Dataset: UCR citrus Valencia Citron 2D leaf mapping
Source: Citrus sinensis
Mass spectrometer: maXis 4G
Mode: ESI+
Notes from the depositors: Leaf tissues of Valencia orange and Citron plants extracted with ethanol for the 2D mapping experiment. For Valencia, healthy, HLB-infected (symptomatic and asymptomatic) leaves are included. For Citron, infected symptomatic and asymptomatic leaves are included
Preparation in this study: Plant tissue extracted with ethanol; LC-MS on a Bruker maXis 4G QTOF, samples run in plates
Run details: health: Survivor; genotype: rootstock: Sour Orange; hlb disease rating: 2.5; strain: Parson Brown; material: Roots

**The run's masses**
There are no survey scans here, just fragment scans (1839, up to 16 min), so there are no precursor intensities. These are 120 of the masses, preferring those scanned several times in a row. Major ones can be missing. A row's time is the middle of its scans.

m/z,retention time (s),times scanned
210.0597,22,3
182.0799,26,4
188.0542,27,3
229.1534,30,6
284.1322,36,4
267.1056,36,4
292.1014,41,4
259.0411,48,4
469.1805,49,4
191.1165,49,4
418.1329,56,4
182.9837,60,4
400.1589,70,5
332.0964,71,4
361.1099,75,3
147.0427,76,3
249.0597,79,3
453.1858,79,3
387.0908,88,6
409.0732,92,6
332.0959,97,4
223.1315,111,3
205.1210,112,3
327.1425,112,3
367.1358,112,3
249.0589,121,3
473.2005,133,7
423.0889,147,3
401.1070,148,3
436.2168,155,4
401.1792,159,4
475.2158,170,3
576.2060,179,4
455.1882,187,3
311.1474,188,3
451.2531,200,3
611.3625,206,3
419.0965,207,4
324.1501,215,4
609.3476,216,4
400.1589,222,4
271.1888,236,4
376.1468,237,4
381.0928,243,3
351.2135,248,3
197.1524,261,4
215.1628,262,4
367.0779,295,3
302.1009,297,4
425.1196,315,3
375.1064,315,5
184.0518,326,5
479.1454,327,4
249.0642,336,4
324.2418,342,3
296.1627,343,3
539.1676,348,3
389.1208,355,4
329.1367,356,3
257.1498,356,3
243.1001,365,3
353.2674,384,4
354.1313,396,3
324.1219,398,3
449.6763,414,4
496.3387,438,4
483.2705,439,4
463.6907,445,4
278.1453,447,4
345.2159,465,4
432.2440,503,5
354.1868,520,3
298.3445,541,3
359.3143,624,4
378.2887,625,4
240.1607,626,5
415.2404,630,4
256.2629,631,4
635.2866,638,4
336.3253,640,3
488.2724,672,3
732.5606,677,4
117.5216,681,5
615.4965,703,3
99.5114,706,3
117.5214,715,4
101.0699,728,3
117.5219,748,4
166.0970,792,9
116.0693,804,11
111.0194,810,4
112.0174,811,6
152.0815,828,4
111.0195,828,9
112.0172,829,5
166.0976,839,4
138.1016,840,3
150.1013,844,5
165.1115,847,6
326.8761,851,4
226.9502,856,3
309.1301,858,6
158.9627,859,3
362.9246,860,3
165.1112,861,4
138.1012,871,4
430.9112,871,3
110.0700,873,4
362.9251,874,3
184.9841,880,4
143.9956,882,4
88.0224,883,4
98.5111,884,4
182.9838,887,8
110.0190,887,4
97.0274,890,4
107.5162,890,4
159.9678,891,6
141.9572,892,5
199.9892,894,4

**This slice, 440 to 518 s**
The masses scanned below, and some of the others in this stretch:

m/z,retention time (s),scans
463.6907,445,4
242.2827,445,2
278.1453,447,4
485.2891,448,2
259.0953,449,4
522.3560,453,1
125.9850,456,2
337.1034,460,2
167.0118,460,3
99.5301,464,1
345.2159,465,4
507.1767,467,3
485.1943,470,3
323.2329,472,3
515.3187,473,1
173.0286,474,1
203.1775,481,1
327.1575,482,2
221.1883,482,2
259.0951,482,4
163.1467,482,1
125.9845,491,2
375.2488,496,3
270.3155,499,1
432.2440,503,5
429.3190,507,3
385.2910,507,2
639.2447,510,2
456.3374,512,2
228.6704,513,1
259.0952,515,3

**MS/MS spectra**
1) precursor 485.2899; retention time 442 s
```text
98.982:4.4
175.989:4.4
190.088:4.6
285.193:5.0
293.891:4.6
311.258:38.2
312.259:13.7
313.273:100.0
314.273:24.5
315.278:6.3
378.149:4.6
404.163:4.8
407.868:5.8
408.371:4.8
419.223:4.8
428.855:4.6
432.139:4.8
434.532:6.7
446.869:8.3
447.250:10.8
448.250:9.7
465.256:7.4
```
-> A weak lead: LPG 16:0, C22H45O9P, [M+H]+. This scan alone may not settle the call. Confidence 0.68.

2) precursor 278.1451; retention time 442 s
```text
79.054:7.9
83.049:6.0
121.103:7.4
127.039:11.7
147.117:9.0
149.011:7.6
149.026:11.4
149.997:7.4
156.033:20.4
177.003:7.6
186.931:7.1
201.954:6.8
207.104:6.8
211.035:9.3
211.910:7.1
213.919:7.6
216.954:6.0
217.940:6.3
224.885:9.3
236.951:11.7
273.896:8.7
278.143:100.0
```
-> By mass alone: 79.054 C6H7+. No formula scored well. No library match.

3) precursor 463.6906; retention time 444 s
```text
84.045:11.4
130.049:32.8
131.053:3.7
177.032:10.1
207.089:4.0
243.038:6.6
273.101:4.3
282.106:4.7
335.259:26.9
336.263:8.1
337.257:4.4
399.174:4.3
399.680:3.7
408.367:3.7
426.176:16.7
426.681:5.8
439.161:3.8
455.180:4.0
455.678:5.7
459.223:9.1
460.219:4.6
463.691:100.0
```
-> By mass alone: 130.049 C5H8NO3+, 84.045 C4H6NO+. Often a marker: 84.045 (glutamate or glutamine fragment); isomers are possible. No formula scored well. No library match.

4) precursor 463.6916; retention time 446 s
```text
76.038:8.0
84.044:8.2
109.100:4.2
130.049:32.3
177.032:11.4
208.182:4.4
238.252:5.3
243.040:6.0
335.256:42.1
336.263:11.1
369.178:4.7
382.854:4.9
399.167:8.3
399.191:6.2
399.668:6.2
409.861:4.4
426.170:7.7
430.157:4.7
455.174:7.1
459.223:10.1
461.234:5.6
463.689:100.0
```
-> By mass alone: 130.049 C5H8NO3+, 109.100 C8H13+, 84.044 C4H6NO+, 76.038 C2H6NO2+. Often a marker: 84.044 (glutamate or glutamine fragment); isomers are possible. No formula scored well. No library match.

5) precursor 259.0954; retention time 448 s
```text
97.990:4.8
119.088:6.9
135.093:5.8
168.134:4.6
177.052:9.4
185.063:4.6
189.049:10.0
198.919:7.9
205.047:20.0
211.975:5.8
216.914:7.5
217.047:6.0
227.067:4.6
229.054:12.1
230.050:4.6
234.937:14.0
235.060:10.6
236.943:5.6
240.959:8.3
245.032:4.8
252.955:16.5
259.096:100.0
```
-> Losses from the precursor: CH4O to 227.067, C3H6 to 217.047. Assigned ions: 205.047 C11H9O4+, 177.052 C10H9O3+. Tentative composition C15H15O4+.

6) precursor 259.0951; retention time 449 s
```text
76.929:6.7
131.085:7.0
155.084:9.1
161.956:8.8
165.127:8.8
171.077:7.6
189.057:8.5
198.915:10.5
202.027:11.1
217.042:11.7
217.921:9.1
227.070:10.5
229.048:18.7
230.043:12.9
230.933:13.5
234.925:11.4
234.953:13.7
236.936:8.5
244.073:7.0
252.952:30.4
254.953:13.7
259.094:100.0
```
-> Losses from the precursor: CH4O to 227.070. Tentative composition C15H15O4+.

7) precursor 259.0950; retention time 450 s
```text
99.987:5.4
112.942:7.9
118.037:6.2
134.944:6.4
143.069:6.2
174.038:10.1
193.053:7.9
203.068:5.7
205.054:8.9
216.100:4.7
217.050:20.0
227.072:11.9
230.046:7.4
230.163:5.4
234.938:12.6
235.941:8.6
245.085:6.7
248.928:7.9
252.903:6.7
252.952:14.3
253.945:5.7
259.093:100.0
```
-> Peaks explained: 203.068 C12H11O3+, 143.069 C7H11O3+. Tentative composition C15H15O4+.

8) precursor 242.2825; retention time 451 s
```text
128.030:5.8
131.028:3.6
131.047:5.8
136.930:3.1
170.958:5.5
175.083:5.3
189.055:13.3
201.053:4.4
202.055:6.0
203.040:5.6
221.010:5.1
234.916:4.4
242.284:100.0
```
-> Ion formula C16H36N+; adduct and structure open. This scan alone may not settle the call.

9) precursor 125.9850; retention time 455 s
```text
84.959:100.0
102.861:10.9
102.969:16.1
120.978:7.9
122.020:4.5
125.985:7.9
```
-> Likely calcium adduct ion: CaC3H4NO2+. Confidence 0.89.

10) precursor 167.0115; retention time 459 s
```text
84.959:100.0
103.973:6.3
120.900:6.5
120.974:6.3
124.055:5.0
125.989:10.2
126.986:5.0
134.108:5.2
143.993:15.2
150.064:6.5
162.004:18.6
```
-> Likely inorganic or metal-containing ion. Confidence 0.80.

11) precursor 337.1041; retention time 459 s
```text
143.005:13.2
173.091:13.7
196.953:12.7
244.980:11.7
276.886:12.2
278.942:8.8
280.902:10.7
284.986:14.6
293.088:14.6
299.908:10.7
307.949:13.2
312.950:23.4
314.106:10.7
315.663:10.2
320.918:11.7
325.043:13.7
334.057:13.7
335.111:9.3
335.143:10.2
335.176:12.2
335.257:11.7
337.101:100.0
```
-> Tentative composition C18H18NaO5+. This ion alone may not settle the call. Some main peaks are unassigned, so the spectrum may be mixed.

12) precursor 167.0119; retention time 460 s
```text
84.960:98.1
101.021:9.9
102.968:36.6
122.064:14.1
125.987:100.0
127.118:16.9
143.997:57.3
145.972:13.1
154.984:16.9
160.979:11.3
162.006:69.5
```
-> Likely inorganic or metal-containing ion. Confidence 0.80.

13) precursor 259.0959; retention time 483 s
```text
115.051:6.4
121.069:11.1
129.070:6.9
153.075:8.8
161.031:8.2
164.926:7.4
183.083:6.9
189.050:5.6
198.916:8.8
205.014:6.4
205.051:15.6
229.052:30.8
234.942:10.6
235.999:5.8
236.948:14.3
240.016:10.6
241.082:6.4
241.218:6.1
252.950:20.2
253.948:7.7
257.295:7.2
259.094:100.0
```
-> Fragments: 241.082 C15H13O3+, 129.070 C10H9+. Tentative composition C15H15O4+.

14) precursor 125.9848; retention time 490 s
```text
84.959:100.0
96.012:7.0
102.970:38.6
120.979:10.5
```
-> Likely calcium adduct ion: CaC3H4NO2+. Confidence 0.65.

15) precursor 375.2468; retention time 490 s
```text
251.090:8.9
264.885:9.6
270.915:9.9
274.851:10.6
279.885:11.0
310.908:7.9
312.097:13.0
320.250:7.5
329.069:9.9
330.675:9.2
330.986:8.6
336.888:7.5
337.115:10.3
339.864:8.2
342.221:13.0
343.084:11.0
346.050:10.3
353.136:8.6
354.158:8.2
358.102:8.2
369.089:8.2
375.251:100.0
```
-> Tentative composition C21H36NaO4+. This ion alone may not settle the call.

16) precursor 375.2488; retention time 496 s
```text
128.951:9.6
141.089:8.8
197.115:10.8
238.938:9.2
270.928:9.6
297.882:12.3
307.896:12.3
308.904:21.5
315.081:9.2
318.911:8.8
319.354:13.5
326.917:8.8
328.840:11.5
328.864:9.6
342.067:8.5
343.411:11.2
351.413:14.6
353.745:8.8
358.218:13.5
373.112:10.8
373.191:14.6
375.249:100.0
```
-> Ion formula C21H36NaO4+; adduct and structure open. This ion alone may not settle the call.

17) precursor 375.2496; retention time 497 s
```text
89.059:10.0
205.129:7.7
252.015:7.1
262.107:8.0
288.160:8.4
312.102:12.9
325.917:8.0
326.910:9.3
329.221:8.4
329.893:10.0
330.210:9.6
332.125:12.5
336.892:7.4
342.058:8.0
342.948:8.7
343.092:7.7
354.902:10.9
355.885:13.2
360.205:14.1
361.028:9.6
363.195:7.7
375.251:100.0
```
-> Ion formula C21H36NaO4+; adduct and structure open. This ion alone may not settle the call.

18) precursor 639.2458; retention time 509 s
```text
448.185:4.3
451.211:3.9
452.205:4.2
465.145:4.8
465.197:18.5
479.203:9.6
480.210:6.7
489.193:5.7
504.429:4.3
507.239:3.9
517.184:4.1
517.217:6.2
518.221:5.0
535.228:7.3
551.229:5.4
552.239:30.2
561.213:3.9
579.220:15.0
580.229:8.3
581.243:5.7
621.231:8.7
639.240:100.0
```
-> Losses from the precursor: H2O to 621.231, C2H4O2 to 579.220. Likely formula C35H34N4O8 ([M+H]+, ion C35H35N4O8+). Confidence 0.89. Likely class: Tetrapyrroles and derivatives. This scan alone may not settle the call.

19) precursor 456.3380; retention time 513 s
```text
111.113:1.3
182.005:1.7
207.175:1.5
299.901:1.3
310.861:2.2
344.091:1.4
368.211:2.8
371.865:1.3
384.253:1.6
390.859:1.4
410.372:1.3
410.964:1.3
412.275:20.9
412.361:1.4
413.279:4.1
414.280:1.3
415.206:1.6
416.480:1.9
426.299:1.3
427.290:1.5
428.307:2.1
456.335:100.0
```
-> Losses from the precursor: C2H4 to 428.307. Likely ethyl violet, CCN(CC)c1ccc(C(=C2C=CC(=[N+](CC)CC)C=C2)c2ccc(N(CC)CC)cc2)cc1 (C31H42N3, [M]+). Confidence 0.83.
Ranked candidates for C31H42N3 [M]+: ethyl violet, CCN(CC)c1ccc(C(=C2C=CC(=[N+](CC)CC)C=C2)c2ccc(N(CC)CC)cc2)cc1: 0.83 | other: 0.17

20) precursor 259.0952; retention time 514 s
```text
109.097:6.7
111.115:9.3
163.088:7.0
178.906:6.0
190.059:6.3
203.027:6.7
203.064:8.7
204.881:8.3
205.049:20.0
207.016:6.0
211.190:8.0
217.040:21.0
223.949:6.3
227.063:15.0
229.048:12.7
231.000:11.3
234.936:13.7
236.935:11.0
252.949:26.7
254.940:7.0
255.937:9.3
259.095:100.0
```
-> Ion formula C15H15O4+; adduct and structure open. This scan alone may not settle the call.

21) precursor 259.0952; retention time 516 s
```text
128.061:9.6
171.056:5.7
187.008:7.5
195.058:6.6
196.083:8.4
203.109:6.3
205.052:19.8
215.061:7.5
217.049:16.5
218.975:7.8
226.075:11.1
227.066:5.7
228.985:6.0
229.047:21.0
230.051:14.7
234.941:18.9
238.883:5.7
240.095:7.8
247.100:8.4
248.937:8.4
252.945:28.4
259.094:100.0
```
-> Losses from the precursor: C3H6 to 217.049. Fragment formulas: 229.047 C13H9O4+, 227.066 C14H11O3+, 217.049 C12H9O4+. Tentative composition C15H15O4+.

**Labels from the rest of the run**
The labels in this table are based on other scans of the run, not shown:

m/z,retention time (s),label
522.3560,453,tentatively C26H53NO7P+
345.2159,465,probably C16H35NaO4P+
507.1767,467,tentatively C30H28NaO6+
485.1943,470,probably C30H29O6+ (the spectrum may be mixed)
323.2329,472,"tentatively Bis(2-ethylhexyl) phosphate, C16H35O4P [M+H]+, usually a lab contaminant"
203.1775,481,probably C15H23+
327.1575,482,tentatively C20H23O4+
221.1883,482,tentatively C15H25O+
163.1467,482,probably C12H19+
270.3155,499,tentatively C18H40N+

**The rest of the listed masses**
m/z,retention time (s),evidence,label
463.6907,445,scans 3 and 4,not assigned
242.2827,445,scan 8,probably C16H36N+
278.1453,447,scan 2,not assigned
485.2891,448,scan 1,"tentatively LPG 16:0, C22H45O9P [M+H]+"
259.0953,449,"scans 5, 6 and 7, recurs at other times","tentatively C15H15O4+ (perhaps background, or a peak's tail)"
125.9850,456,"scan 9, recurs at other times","probably a calcium adduct ion (perhaps background, or a peak's tail)"
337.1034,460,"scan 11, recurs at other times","tentatively C18H18NaO5+ (the spectrum may be mixed) (perhaps background, or a peak's tail)"
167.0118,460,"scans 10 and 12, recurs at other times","probably an inorganic or metal-containing ion (perhaps background, or a peak's tail)"
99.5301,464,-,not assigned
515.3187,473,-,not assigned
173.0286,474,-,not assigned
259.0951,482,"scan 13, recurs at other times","tentatively C15H15O4+ (perhaps background, or a peak's tail)"
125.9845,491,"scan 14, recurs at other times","probably a calcium adduct ion (perhaps background, or a peak's tail)"
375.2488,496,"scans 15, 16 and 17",tentatively C21H36NaO4+
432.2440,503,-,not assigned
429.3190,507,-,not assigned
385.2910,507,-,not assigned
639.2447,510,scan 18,probably C35H34N4O8 [M+H]+
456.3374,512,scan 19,"likely ethyl violet, C31H42N3 [M]+, usually a lab contaminant"
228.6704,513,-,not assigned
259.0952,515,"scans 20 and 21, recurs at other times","probably C15H15O4+ (perhaps background, or a peak's tail)"